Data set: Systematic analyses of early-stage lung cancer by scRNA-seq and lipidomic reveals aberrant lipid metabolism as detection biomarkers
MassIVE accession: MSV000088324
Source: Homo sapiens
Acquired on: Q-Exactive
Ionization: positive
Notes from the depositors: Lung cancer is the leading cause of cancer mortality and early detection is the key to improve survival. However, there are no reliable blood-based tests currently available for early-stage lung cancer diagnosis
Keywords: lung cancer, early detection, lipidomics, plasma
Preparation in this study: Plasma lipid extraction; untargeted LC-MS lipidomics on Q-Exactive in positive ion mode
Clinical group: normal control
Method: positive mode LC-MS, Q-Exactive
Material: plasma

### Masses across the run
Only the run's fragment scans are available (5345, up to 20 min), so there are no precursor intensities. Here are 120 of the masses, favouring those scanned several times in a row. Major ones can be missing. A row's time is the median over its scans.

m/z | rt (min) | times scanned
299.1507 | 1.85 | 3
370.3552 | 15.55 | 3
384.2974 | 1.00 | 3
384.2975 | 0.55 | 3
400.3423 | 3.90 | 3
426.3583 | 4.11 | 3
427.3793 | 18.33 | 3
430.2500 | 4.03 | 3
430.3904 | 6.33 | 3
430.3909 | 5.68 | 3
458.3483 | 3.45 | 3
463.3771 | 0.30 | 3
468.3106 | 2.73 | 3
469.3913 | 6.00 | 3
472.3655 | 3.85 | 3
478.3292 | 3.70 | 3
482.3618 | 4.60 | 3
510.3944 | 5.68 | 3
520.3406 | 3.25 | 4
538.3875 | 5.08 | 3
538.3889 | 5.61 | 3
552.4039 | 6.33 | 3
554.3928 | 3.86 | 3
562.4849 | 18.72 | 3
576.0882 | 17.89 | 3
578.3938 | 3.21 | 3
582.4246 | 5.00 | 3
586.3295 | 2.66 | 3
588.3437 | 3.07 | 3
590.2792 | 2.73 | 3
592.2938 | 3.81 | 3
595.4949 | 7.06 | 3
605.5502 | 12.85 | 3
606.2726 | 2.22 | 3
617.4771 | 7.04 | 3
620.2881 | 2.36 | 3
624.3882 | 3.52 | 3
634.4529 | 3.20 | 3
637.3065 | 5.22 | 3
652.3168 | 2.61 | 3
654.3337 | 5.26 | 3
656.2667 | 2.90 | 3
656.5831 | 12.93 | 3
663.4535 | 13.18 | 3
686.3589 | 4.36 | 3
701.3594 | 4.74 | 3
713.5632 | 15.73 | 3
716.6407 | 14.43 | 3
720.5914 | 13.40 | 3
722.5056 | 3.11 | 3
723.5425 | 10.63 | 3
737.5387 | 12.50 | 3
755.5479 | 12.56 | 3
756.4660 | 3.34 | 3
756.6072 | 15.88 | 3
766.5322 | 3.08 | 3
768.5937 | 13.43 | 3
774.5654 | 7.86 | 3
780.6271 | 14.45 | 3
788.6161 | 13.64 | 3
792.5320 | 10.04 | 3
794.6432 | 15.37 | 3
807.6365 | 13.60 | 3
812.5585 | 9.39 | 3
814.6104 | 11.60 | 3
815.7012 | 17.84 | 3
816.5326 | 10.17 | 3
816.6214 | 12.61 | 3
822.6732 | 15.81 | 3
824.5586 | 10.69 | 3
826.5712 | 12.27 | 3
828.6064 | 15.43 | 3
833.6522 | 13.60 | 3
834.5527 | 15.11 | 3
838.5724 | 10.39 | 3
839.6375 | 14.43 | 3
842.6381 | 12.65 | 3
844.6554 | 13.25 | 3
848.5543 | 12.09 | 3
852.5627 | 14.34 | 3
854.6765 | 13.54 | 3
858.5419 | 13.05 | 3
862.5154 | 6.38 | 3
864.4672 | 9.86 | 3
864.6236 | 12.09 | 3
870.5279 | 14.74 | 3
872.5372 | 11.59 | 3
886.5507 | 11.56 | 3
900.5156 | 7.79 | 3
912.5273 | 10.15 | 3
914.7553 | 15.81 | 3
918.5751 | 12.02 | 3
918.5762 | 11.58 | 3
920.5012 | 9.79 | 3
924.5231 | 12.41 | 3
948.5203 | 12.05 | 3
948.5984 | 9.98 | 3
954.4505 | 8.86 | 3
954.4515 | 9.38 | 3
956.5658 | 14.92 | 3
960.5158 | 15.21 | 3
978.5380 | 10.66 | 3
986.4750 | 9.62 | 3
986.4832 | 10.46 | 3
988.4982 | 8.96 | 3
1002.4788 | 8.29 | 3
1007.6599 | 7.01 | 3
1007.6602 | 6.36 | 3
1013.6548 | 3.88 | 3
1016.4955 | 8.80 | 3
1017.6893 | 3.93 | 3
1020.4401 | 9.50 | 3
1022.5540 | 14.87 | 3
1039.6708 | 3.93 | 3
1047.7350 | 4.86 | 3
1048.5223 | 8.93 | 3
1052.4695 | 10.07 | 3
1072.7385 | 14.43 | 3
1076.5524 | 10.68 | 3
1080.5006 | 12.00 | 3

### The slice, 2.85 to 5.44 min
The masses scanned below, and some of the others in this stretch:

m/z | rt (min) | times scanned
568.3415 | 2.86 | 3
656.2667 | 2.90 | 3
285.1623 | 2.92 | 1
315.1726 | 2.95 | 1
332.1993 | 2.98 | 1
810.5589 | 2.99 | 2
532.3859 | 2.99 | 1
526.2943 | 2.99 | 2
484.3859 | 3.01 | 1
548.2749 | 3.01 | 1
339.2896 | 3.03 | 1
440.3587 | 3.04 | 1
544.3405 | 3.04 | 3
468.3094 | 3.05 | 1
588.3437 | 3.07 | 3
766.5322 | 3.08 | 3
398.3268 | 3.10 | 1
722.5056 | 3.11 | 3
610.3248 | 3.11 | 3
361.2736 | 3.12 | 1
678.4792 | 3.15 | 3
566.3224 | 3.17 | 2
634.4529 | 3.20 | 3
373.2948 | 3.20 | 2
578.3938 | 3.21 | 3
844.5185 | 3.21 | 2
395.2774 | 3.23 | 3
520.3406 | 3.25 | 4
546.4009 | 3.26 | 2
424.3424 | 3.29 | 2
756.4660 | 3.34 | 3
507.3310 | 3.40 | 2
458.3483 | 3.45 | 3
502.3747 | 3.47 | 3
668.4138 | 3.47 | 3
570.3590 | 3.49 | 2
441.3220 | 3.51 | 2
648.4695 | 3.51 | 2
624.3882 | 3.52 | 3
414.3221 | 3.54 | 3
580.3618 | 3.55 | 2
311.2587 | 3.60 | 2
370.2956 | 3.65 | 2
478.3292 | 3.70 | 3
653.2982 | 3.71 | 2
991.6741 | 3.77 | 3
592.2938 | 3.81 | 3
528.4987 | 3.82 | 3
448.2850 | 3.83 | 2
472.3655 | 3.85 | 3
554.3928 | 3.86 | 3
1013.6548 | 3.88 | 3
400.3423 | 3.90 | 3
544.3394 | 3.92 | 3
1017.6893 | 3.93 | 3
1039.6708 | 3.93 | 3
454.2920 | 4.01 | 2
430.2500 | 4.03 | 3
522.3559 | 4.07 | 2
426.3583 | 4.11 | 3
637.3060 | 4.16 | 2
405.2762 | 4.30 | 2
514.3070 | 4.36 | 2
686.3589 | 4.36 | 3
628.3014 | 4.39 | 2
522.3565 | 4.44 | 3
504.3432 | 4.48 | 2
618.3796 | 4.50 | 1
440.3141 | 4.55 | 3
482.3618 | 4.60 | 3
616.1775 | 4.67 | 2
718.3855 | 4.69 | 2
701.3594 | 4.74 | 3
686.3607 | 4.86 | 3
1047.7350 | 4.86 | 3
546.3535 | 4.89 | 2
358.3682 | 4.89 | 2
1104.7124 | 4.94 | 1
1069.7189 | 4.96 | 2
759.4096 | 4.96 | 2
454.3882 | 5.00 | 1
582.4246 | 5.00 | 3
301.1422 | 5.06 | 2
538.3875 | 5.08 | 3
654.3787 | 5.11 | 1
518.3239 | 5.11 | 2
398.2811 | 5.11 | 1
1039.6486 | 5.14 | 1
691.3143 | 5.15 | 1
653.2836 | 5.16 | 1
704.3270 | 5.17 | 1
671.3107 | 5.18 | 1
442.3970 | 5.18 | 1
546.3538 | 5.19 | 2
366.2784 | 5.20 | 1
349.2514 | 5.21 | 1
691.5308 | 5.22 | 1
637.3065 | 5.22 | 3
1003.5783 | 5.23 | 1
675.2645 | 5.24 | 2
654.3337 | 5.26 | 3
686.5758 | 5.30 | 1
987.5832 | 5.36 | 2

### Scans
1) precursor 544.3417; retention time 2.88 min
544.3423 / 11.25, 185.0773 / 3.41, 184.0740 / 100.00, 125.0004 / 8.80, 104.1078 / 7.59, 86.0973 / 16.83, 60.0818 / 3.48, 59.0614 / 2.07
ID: LPC 20:4, C28H50NO7P, [M+H]+; lysophosphatidylcholine by its class-specific fragments.
Peaks:
- 86.0973 C5H12N+
- 104.1078 C5H14NO+
- 125.0004 C2H6O4P+
- 544.3423 C28H51NO7P+ (precursor)

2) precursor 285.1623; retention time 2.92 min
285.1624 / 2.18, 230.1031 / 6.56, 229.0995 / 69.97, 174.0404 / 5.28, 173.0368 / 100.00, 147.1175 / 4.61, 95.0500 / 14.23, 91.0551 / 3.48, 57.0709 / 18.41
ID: Likely formula C15H25O3P ([M+H]+, ion C15H26O3P+).
Peaks:
- 57.0709 C4H9+
- 147.1175 C11H15+
- 173.0368 C7H10O3P+
- 229.0995 C11H18O3P+ (loss of C4H8)
- 285.1624 C15H26O3P+ (precursor)
Candidates for C15H25O3P [M+H]+, with the chance of each:
- 0.32 (2,4-ditert-butylphenoxy)-methylphosphinic acid, CC(C)(C)c1ccc(OP(C)(=O)O)c(C(C)(C)C)c1
- 0.18 (2,4-ditert-butylphenyl) methyl hydrogen phosphite, COP(O)Oc1ccc(C(C)(C)C)cc1C(C)(C)C
- 0.50 something else

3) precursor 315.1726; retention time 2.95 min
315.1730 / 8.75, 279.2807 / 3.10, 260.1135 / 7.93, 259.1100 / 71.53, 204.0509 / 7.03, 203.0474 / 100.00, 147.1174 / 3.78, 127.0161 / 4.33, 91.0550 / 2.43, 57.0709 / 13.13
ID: Likely formula C16H27O4P ([M+H]+, ion C16H28O4P+).
Peaks:
- 57.0709 C4H9+
- 127.0161 C2H8O4P+
- 203.0474 C8H12O4P+
- 259.1100 C12H20O4P+ (loss of C4H8)
- 315.1730 C16H28O4P+ (precursor)
Candidates for C16H27O4P [M+H]+, with the chance of each:
- 0.19 COP(=O)(OC)Oc1ccc(C(C)(C)C)cc1C(C)(C)C (in silico)
- 0.81 something else

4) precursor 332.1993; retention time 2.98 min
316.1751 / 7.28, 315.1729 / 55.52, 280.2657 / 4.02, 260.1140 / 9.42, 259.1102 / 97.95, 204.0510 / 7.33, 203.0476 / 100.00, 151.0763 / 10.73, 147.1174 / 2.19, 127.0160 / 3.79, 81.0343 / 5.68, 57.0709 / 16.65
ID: Comes out with scan 3, and the two masses fit one molecule, C16H27O4P, as [M+H]+ there and [M+NH4]+ here. So this ion is probably C16H31NO4P+.
Peaks:
- 57.0709 C4H9+
- 81.0343 C5H5O+
- 203.0476 C8H12O4P+
- 259.1102 C12H20O4P+ (loss of C4H11N)
- 315.1729 C16H28O4P+ (loss of NH3)
Candidates for C16H27O4P [M+NH4]+, with the chance of each:
- 0.06 COP(=O)(OC)Oc1ccc(C(C)(C)C)cc1C(C)(C)C (in silico)
- 0.05 COP(=O)(OC)Oc1cc(C(C)(C)C)cc(C(C)(C)C)c1 (in silico)
- 0.03 COP(=O)(OC)c1cc(C(C)(C)C)c(O)c(C(C)(C)C)c1 (in silico)
- 0.86 something else

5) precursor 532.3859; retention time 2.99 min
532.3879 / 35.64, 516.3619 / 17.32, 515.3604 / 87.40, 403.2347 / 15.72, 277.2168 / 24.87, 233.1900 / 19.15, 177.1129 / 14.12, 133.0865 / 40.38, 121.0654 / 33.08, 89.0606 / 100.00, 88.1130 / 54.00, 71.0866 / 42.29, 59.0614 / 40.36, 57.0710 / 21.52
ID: The ion is C28H54NO8+.
Peaks:
- 57.0710 C4H9+
- 71.0866 C5H11+
- 121.0654 C8H9O+
- 233.1900 C16H25O+
- 277.2168 C18H29O2+
- 403.2347 C20H35O8+
- 515.3604 C28H51O8+ (loss of NH3)
- 532.3879 C28H54NO8+ (precursor)

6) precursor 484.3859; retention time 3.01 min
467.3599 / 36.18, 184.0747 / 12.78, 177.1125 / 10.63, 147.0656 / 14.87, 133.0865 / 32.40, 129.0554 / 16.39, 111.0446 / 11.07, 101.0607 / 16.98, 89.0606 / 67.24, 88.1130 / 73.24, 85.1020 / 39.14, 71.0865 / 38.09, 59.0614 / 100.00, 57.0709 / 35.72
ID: The ion is C24H54NO8+. Likely class: Organooxygen compounds.
Peaks:
- 57.0709 C4H9+
- 71.0865 C5H11+
- 85.1020 C6H13+
- 89.0606 C4H9O2+
- 101.0607 C5H9O2+
- 111.0446 C6H7O2+
- 129.0554 C6H9O3+
- 133.0865 C6H13O3+
- 147.0656 C6H11O4+
- 177.1125 C8H17O4+
- 467.3599 C24H51O8+ (loss of NH3)

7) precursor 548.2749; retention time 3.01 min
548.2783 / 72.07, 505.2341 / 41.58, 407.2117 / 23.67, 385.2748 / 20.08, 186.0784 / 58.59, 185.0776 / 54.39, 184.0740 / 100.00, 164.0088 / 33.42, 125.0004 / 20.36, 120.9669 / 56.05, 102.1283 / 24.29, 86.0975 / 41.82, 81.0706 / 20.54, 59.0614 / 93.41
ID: The ion is C27H44NNaO7P+. Likely class: Glycerophospholipids.
Peaks:
- 81.0706 C6H9+
- 86.0975 C5H12N+
- 102.1283 C6H16N+
- 164.0088 C2H8NNaO4P+
- 186.0784 C8H12NO4+
- 505.2341 C25H39NaO7P+ (loss of C2H5N)
- 548.2783 C27H44NNaO7P+ (precursor)

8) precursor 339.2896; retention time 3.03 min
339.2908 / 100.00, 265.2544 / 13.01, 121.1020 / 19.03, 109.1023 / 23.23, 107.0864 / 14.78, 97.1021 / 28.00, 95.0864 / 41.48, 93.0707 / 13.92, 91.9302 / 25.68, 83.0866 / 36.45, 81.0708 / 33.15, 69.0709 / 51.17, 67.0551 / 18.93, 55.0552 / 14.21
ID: The ion is C21H39O3+.
Peaks:
- 55.0552 C4H7+
- 67.0551 C5H7+
- 69.0709 C5H9+
- 81.0708 C6H9+
- 83.0866 C6H11+
- 93.0707 C7H9+
- 95.0864 C7H11+
- 97.1021 C7H13+
- 107.0864 C8H11+
- 109.1023 C8H13+
- 121.1020 C9H13+
- 265.2544 C18H33O+ (loss of C3H6O2)
- 339.2908 C21H39O3+ (precursor)

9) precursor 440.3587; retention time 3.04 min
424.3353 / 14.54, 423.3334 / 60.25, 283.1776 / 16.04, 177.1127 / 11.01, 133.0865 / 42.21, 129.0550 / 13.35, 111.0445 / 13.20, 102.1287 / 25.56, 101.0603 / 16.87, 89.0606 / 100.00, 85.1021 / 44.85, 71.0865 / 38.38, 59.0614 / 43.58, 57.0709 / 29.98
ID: The ion is C22H50NO7+.
Peaks:
- 57.0709 C4H9+
- 71.0865 C5H11+
- 85.1021 C6H13+
- 89.0606 C4H9O2+
- 101.0603 C5H9O2+
- 111.0445 C6H7O2+
- 129.0550 C6H9O3+
- 133.0865 C6H13O3+
- 177.1127 C8H17O4+
- 283.1776 C12H27O7+
- 423.3334 C22H47O7+ (loss of NH3)

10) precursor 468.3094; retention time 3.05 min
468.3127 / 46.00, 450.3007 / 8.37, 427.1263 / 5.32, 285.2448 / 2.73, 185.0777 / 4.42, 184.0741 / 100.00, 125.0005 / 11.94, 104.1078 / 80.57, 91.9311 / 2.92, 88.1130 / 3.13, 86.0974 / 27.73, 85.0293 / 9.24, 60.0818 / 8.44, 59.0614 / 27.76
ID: [M+H]+ of LPC 14:0, C22H46NO7P (rule-based lipid annotation). Branching and the place of the chain on the backbone are not determined.
Peaks:
- 60.0818 C3H10N+
- 85.0293 C4H5O2+
- 86.0974 C5H12N+
- 104.1078 C5H14NO+
- 125.0005 C2H6O4P+
- 450.3007 C22H45NO6P+ (loss of H2O)
- 468.3127 C22H47NO7P+ (precursor)

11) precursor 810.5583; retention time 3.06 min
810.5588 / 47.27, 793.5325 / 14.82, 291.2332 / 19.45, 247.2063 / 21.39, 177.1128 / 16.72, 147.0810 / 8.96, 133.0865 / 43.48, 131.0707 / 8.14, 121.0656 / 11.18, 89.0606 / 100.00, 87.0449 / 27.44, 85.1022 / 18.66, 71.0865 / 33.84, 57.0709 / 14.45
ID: Likely formula C41H76O14 ([M+NH4]+, ion C41H80NO14+).
Peaks:
- 57.0709 C4H9+
- 71.0865 C5H11+
- 85.1022 C6H13+
- 87.0449 C4H7O2+
- 89.0606 C4H9O2+
- 121.0656 C8H9O+
- 131.0707 C6H11O3+
- 133.0865 C6H13O3+
- 147.0810 C10H11O+
- 177.1128 C8H17O4+
- 247.2063 C17H27O+
- 291.2332 C19H31O2+
- 793.5325 C41H77O14+ (loss of NH3)
- 810.5588 C41H80NO14+ (precursor)
Candidates for C41H76O14 [M+NH4]+, with the chance of each:
- 0.46 CCCCCCCCCc1ccc(OCCOCCOCCOCCOCCOCCOCCOCCOCCOCCOCCOCCOCCO)cc1
- 0.07 CCCCCCC(C)(C)c1ccc(OCCOCCOCCOCCOCCOCCOCCOCCOCCOCCOCCOCCOCCO)cc1
- 0.05 CCC(C)CCC(CC)c1ccc(OCCOCCOCCOCCOCCOCCOCCOCCOCCOCCOCCOCCOCCO)cc1
- 0.04 CCCCCC(C)(CC)c1ccc(OCCOCCOCCOCCOCCOCCOCCOCCOCCOCCOCCOCCOCCO)cc1
- 0.38 something else

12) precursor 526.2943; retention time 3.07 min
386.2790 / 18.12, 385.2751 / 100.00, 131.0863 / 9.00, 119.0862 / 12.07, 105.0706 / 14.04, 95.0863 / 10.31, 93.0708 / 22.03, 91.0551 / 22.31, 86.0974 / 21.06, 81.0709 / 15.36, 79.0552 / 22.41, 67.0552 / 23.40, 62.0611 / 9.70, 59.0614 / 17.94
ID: [M+H]+ of LPE 22:6, C27H44NO7P (rule-based lipid annotation). Double-bond position and branching are not determined.
Peaks:
- 62.0611 C2H8NO+
- 67.0552 C5H7+
- 79.0552 C6H7+
- 81.0709 C6H9+
- 91.0551 C7H7+
- 93.0708 C7H9+
- 95.0863 C7H11+
- 105.0706 C8H9+
- 119.0862 C9H11+
- 131.0863 C10H11+

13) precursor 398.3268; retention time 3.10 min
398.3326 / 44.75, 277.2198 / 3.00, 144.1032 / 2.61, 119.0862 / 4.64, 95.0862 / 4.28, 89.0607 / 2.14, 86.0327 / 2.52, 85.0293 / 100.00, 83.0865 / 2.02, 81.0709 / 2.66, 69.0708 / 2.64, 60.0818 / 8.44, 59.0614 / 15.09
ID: CAR 16:1, C23H43NO4, [M+H]+; acylcarnitine by its class-specific fragments. The chain is known only by its carbons and double bonds.
Peaks:
- 60.0818 C3H10N+
- 85.0293 C4H5O2+
- 95.0862 C7H11+
- 119.0862 C9H11+
- 398.3326 C23H44NO4+ (precursor)

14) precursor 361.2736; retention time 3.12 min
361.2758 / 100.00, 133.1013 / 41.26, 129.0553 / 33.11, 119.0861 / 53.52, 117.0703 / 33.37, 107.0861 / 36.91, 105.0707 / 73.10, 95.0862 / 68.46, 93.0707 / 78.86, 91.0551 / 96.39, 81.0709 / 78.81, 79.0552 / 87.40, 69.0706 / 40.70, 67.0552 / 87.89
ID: The ion is C23H37O3+.
Peaks:
- 67.0552 C5H7+
- 69.0706 C5H9+
- 79.0552 C6H7+
- 81.0709 C6H9+
- 91.0551 C7H7+
- 93.0707 C7H9+
- 95.0862 C7H11+
- 105.0707 C8H9+
- 107.0861 C8H11+
- 117.0703 C9H9+
- 119.0861 C9H11+
- 129.0553 C6H9O3+
- 133.1013 C10H13+
- 361.2758 C23H37O3+ (precursor)

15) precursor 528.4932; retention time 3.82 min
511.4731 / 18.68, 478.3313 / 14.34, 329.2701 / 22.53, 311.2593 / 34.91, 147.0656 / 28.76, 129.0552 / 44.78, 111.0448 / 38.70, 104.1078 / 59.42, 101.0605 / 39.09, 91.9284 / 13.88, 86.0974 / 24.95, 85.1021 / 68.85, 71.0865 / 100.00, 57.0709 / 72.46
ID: Fragments with one fitting formula: 104.1078 C5H14NO+, 86.0974 C5H12N+, 85.1021 C6H13+, 71.0865 C5H11+, 57.0709 C4H9+.

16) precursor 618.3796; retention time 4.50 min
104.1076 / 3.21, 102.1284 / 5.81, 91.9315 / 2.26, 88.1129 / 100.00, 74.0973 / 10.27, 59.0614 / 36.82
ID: Fragments with one fitting formula: 102.1284 C6H16N+, 88.1129 C5H14N+, 74.0973 C4H12N+, 59.0614 C2H7N2+.

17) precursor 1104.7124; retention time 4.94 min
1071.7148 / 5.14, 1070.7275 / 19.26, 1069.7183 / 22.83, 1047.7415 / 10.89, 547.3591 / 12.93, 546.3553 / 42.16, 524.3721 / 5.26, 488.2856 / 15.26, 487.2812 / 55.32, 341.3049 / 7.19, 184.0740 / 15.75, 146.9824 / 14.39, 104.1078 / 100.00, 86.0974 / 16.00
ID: Precursor loses H2S to 1070.7275. Fragments with one fitting formula: 104.1078 C5H14NO+, 86.0974 C5H12N+.

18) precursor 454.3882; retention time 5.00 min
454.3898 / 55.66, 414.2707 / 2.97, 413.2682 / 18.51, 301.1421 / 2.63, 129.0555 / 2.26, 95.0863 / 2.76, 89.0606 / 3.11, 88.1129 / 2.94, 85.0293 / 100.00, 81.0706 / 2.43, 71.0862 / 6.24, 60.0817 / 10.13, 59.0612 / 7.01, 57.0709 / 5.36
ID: [M+H]+ of CAR 20:1, C27H51NO4 (rule-based lipid annotation). Double-bond position and branching are not determined.
Peaks:
- 57.0709 C4H9+
- 60.0817 C3H10N+
- 71.0862 C5H11+
- 85.0293 C4H5O2+
- 454.3898 C27H52NO4+ (precursor)

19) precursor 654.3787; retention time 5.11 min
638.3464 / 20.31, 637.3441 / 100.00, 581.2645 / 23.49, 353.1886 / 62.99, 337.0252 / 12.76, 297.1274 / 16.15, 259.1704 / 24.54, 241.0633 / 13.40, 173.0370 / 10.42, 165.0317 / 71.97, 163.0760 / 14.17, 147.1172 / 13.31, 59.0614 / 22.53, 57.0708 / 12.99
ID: Fragments with one fitting formula: 59.0614 C2H7N2+, 57.0708 C4H9+.

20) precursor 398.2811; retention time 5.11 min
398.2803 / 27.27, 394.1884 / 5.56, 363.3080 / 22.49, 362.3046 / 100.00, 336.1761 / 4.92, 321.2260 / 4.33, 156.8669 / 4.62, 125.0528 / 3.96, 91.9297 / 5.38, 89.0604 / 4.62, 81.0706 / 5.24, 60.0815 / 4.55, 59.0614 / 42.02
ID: Precursor loses HCl to 362.3046. Fragments with one fitting formula: 81.0706 C6H9+, 59.0614 C2H7N2+.

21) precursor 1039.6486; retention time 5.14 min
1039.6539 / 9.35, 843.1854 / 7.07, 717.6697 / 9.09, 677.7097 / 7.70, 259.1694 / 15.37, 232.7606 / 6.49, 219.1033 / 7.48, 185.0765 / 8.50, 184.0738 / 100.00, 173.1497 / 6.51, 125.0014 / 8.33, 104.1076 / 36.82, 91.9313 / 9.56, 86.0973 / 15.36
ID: Fragments with one fitting formula: 104.1076 C5H14NO+, 86.0973 C5H12N+.

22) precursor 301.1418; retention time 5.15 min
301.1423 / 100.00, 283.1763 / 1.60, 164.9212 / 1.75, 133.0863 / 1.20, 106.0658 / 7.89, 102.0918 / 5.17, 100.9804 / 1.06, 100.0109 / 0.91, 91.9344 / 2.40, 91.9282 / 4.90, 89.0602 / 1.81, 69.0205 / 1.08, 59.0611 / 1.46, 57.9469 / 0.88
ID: Fragments with one fitting formula: 106.0658 C7H8N+, 89.0602 C4H9O2+, 59.0611 C2H7N2+.

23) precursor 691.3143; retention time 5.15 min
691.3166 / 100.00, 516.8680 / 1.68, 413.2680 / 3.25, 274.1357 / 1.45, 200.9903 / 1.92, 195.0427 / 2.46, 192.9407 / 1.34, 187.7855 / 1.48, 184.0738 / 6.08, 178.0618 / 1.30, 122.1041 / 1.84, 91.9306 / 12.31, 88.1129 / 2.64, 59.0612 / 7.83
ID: Fragments with one fitting formula: 88.1129 C5H14N+, 59.0612 C2H7N2+.

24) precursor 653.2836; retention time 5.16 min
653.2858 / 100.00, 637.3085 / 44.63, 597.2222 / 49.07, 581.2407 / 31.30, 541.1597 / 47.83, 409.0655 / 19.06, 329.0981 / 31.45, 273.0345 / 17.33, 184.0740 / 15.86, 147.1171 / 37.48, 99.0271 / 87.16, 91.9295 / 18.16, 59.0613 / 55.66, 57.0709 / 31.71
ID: Precursor loses C4H8 to 597.2222. Fragments with one fitting formula: 59.0613 C2H7N2+, 57.0709 C4H9+.

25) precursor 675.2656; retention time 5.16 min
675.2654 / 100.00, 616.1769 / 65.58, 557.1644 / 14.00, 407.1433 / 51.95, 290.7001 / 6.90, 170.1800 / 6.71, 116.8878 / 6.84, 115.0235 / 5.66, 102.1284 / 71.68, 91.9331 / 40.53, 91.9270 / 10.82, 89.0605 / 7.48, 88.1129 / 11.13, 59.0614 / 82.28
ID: Fragments with one fitting formula: 102.1284 C6H16N+, 89.0605 C4H9O2+, 88.1129 C5H14N+, 59.0614 C2H7N2+.

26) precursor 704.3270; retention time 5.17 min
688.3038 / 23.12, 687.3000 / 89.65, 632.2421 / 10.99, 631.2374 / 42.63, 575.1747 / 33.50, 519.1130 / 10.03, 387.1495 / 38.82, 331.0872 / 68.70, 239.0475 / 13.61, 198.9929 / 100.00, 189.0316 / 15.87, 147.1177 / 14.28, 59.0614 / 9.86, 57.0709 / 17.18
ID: Candidate ion formulas, none certain: C38H44F2N5O6+, score 0.84. Assuming C38H44F2N5O6+: assigned ions: 687.3000 C38H41F2N4O6+, 631.2374 C34H33F2N4O6+, 575.1747 C30H25F2N4O6+, 519.1130 C26H17F2N4O6+, 147.1177 C11H15+, 59.0614 C2H7N2+, 57.0709 C4H9+.

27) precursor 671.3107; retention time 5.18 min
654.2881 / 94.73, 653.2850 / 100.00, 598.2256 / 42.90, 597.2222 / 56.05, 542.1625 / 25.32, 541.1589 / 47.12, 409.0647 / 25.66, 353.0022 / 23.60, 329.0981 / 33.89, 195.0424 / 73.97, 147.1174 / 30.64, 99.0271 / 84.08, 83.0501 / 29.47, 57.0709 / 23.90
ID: Precursor loses NH3 to 654.2881. Fragments with one fitting formula: 147.1174 C11H15+, 57.0709 C4H9+. Candidate ion formulas, none certain: C34H47N4O8S+, score 0.15.

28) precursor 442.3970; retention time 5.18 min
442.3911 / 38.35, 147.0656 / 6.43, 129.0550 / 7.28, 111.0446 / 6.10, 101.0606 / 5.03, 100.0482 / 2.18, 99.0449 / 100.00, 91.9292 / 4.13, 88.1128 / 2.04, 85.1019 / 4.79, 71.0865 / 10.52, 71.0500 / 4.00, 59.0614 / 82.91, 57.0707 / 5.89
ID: Fragments with one fitting formula: 71.0865 C5H11+, 59.0614 C2H7N2+, 57.0707 C4H9+.

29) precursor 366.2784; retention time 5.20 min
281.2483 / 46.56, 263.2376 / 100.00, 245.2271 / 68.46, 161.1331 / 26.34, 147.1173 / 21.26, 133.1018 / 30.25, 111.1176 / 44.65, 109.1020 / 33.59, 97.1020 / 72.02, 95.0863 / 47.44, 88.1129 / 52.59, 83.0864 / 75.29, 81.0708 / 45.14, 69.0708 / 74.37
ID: The ion is C19H41ClNO3+. Another ion of the same compound would help confirm this.
Peaks:
- 69.0708 C5H9+
- 81.0708 C6H9+
- 83.0864 C6H11+
- 95.0863 C7H11+
- 97.1020 C7H13+
- 109.1020 C8H13+
- 111.1176 C8H15+
- 133.1018 C10H13+
- 147.1173 C11H15+
- 161.1331 C12H17+

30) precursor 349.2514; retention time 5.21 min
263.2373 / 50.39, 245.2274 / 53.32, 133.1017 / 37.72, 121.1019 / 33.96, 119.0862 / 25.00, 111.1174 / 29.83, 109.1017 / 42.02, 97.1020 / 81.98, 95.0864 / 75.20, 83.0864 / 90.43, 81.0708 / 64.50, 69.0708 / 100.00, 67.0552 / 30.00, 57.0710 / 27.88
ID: Likely formula C19H37ClO3 ([M+H]+, ion C19H38ClO3+). Another ion of the same compound would help confirm this.
Peaks:
- 57.0710 C4H9+
- 67.0552 C5H7+
- 69.0708 C5H9+
- 81.0708 C6H9+
- 83.0864 C6H11+
- 95.0864 C7H11+
- 97.1020 C7H13+
- 109.1017 C8H13+
- 111.1174 C8H15+
- 119.0862 C9H11+
- 121.1019 C9H13+
- 133.1017 C10H13+
- 245.2274 C18H29+
- 263.2373 C18H31O+

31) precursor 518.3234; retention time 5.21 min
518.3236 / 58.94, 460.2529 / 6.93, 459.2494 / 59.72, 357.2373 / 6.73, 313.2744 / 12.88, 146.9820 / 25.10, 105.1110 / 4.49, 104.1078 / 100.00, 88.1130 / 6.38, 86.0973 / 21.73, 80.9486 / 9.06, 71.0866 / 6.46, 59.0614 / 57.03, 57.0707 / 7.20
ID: Tentatively the lipid LPC 16:0 (C24H50NO7P, [M+Na]+).
Peaks:
- 57.0707 C4H9+
- 71.0866 C5H11+
- 86.0973 C5H12N+
- 88.1130 C5H14N+
- 104.1078 C5H14NO+
- 146.9820 C2H5NaO4P+
- 313.2744 C19H37O3+
- 459.2494 C21H41NaO7P+ (loss of C3H9N)
- 518.3236 C24H50NNaO7P+ (precursor)

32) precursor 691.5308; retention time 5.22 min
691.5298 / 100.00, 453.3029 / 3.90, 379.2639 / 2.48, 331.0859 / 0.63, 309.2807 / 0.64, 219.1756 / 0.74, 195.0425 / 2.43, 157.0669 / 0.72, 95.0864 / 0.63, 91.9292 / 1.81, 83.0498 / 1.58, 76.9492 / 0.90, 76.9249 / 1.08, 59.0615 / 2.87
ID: Fragments with one fitting formula: 95.0864 C7H11+, 59.0615 C2H7N2+.

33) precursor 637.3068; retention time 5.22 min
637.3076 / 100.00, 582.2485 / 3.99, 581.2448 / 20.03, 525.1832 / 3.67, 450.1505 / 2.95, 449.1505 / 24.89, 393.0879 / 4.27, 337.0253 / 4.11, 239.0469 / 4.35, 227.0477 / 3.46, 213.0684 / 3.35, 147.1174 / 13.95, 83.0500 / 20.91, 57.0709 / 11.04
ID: Ion formula probably C33H51O8P2+.
Peaks:
- 57.0709 C4H9+
- 83.0500 C5H7O+
- 147.1174 C11H15+
- 213.0684 C10H14O3P+
- 227.0477 C10H12O4P+
- 337.0253 C11H15O8P2+
- 393.0879 C15H23O8P2+
- 449.1505 C19H31O8P2+
- 525.1832 C25H35O8P2+
- 581.2448 C29H43O8P2+ (loss of C4H8)
- 637.3076 C33H51O8P2+ (precursor)

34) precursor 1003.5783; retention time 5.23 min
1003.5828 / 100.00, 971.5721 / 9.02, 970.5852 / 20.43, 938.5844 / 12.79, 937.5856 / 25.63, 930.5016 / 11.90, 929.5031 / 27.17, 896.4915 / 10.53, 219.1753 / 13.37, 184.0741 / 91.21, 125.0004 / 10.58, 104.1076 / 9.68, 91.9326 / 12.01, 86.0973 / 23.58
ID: Fragments with one fitting formula: 104.1076 C5H14NO+, 86.0973 C5H12N+.

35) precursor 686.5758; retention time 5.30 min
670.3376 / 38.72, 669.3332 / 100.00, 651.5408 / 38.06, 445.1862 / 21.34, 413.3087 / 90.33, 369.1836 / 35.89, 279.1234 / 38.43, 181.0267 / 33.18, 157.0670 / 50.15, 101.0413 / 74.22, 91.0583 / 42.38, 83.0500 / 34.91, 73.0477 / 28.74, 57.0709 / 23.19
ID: Lipid: DG 16:0_24:6 (C43H72O5, [M+NH4]+). Double-bond positions are not determined.
Peaks:
- 57.0709 C4H9+
- 83.0500 C5H7O+
- 157.0670 C11H9O+
- 279.1234 C15H19O5+
- 413.3087 C27H41O3+
- 651.5408 C43H71O4+ (loss of H2O + NH3)

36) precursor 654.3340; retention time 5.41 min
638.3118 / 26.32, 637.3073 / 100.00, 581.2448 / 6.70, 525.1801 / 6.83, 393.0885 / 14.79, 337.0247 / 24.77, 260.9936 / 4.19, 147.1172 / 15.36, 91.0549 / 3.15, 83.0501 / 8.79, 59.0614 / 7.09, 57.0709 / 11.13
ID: [M+NH4]+ of C33H50O8P2; best candidate, uncertain: CC(C)(C)c1ccc(OP2(=O)OCC3(CO2)COP(=O)(Oc2ccc(C(C)(C)C)cc2C(C)(C)C)OC3)c(C(C)(C)C)c1.
Peaks:
- 57.0709 C4H9+
- 83.0501 C5H7O+
- 147.1172 C11H15+
- 260.9936 C5H11O8P2+
- 393.0885 C15H23O8P2+
- 581.2448 C29H43O8P2+ (loss of C4H11N)
- 637.3073 C33H51O8P2+ (loss of NH3)
Candidates for C33H50O8P2 [M+NH4]+, with the chance of each:
- 0.63 CC(C)(C)c1ccc(OP2(=O)OCC3(CO2)COP(=O)(Oc2ccc(C(C)(C)C)cc2C(C)(C)C)OC3)c(C(C)(C)C)c1
- 0.37 something else

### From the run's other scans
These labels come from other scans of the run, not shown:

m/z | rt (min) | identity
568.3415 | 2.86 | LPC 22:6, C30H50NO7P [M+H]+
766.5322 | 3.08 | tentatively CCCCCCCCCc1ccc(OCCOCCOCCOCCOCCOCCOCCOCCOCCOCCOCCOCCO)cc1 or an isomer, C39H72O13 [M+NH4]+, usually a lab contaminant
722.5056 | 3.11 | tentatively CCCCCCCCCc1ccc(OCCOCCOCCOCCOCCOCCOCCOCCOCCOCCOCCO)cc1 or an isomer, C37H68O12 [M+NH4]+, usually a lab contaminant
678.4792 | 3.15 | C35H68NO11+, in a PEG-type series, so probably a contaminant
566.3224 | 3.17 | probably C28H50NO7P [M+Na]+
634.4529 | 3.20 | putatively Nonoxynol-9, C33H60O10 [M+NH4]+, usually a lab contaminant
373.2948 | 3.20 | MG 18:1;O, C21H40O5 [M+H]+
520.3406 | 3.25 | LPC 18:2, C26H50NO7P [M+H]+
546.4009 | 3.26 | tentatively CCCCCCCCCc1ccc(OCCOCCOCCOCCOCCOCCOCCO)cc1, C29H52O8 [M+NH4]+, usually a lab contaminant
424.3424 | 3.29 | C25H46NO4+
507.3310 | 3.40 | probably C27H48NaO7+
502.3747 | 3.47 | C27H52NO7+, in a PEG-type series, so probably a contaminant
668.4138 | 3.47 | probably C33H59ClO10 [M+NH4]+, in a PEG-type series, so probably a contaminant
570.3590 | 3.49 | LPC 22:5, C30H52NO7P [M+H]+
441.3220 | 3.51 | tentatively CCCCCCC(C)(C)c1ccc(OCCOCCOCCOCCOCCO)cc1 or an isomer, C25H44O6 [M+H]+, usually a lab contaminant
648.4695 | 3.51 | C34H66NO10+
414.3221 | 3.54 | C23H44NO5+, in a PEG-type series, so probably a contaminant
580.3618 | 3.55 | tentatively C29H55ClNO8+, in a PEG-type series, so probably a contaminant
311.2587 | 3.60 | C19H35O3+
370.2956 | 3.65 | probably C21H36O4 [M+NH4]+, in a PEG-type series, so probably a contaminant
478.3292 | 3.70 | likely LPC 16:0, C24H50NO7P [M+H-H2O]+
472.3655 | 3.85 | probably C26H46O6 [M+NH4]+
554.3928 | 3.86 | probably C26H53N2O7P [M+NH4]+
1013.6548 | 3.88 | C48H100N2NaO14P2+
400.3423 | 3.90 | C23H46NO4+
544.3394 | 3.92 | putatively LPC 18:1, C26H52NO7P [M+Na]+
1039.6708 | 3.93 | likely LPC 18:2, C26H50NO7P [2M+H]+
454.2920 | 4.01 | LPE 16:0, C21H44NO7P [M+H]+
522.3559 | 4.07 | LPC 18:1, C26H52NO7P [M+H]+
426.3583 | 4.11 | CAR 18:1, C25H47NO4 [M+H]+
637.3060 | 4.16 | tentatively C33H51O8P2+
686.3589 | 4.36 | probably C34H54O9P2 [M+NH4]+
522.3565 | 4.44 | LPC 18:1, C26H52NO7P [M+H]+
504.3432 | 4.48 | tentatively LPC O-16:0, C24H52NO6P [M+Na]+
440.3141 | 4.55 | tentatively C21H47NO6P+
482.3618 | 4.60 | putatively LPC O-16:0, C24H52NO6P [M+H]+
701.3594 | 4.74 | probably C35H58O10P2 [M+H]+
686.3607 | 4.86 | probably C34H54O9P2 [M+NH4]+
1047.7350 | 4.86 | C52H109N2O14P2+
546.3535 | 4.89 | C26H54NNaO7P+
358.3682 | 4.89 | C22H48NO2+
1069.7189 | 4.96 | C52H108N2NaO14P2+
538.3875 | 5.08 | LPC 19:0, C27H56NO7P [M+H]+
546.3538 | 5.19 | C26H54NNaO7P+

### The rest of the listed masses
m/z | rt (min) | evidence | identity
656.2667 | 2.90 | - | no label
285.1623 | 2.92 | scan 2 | probably C15H25O3P [M+H]+
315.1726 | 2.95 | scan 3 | probably C16H27O4P [M+H]+
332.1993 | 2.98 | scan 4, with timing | probably [M+NH4]+ of the molecule that gives 315.1726 (C16H27O4P)
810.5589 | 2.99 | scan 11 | probably C41H76O14 [M+NH4]+, in a PEG-type series, so probably a contaminant
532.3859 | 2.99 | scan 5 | C28H54NO8+
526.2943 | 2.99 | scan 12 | LPE 22:6, C27H44NO7P [M+H]+
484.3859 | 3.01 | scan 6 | C24H54NO8+
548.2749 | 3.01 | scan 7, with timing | probably [M+Na]+ of the molecule that gives 526.2943 (LPE 22:6)
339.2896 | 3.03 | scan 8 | C21H39O3+
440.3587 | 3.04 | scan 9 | C22H50NO7+
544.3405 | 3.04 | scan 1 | LPC 20:4, C28H50NO7P [M+H]+
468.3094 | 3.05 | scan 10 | LPC 14:0, C22H46NO7P [M+H]+
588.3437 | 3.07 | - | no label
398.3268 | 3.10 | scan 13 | CAR 16:1, C23H43NO4 [M+H]+
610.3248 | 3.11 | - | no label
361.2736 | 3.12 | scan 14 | C23H37O3+
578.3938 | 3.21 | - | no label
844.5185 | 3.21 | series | likely an ethoxylated polymer, in a series 44.026 Da apart in neutral mass
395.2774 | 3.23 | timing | probably [M+Na]+ of the molecule that gives 373.2948 (MG 18:1;O)
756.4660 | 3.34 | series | likely an ethoxylated polymer, in a series 44.026 Da apart in neutral mass
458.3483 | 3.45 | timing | probably [M+NH4]+ of the molecule that gives 441.3220 (tentatively CCCCCCC(C)(C)c1ccc(OCCOCCOCCOCCOCCO)cc1 or an isomer), usually a lab contaminant
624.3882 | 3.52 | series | likely an ethoxylated polymer, in a series 44.026 Da apart in neutral mass
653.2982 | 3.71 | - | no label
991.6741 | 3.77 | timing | probably [2M+H]+ of the molecule that gives 478.3292 (likely LPC 16:0)
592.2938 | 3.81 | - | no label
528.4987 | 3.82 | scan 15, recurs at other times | no label (perhaps background, or a peak's tail)
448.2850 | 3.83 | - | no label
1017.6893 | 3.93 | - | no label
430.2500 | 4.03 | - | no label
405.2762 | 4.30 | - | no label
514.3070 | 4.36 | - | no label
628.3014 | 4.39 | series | likely an ethoxylated polymer, in a series 44.026 Da apart in neutral mass
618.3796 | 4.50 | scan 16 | no label
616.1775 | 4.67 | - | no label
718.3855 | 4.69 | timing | probably [M+NH4]+ of the molecule that gives 701.3594 (C35H58O10P2)
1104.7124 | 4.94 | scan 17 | no label
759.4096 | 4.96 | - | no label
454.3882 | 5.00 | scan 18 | CAR 20:1, C27H51NO4 [M+H]+
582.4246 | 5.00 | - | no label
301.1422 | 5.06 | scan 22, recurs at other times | no label (perhaps background, or a peak's tail)
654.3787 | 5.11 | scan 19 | no label
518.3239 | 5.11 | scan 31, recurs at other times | tentatively LPC 16:0, C24H50NO7P [M+Na]+ (perhaps background, or a peak's tail)
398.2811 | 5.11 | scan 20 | no label
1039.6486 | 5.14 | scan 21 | no label
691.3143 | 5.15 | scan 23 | no label
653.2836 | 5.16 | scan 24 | no label
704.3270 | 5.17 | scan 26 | no label
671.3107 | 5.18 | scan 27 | no label
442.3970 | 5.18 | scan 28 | no label
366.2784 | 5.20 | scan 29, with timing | probably [M+NH4]+ of the molecule that gives 349.2514 (C19H37ClO3)
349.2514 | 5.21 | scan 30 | probably C19H37ClO3 [M+H]+
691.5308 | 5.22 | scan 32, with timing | probably [M+Na]+ of the molecule that gives 686.5758 (DG 16:0_24:6)
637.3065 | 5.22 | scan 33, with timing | probably [M+H]+ of the molecule that gives 654.3337 (C33H50O8P2), usually a lab contaminant
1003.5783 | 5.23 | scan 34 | no label
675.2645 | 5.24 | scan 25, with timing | probably [M+K]+ of the molecule that gives 654.3337 (C33H50O8P2), usually a lab contaminant
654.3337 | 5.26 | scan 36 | tentatively CC(C)(C)c1ccc(OP2(=O)OCC3(CO2)COP(=O)(Oc2ccc(C(C)(C)C)cc2C(C)(C)C)OC3)c(C(C)(C)C)c1, C33H50O8P2 [M+NH4]+, usually a lab contaminant
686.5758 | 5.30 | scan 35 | DG 16:0_24:6, C43H72O5 [M+NH4]+
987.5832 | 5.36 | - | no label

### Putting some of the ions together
- At 2.95 min, 2 masses probably come from one molecule, C16H27O4P: 315.1726 [M+H]+ and 332.1993 [M+NH4]+.
- At 2.99 min, 2 masses probably come from one molecule, LPE 22:6 (C27H44NO7P): 526.2943 [M+H]+ and 548.2749 [M+Na]+.
- At 3.20 min, 2 masses probably come from one molecule, MG 18:1;O (C21H40O5): 373.2948 [M+H]+ and 395.2774 [M+Na]+.
- At 3.51 min, 2 masses probably come from one molecule, tentatively CCCCCCC(C)(C)c1ccc(OCCOCCOCCOCCOCCO)cc1 or an isomer (C25H44O6), usually a lab contaminant: 441.3220 [M+H]+ and 458.3483 [M+NH4]+.
- At 3.70 min, 2 masses probably come from one molecule, likely LPC 16:0 (C24H50NO7P): 478.3292 [M+H-H2O]+ and 991.6741 [2M+H]+.
- At 4.74 min, 2 masses probably come from one molecule, C35H58O10P2: 701.3594 [M+H]+ and 718.3855 [M+NH4]+.
- At 5.21 min, 2 masses probably come from one molecule, C19H37ClO3: 349.2514 [M+H]+ and 366.2784 [M+NH4]+.
- At 5.26 min, 3 masses probably come from one molecule, tentatively CC(C)(C)c1ccc(OP2(=O)OCC3(CO2)COP(=O)(Oc2ccc(C(C)(C)C)cc2C(C)(C)C)OC3)c(C(C)(C)C)c1 (C33H50O8P2), usually a lab contaminant: 654.3337 [M+NH4]+, 637.3065 [M+H]+ and 675.2645 [M+K]+.
- At 5.30 min, 2 masses probably come from one molecule, DG 16:0_24:6 (C43H72O5): 686.5758 [M+NH4]+ and 691.5308 [M+Na]+.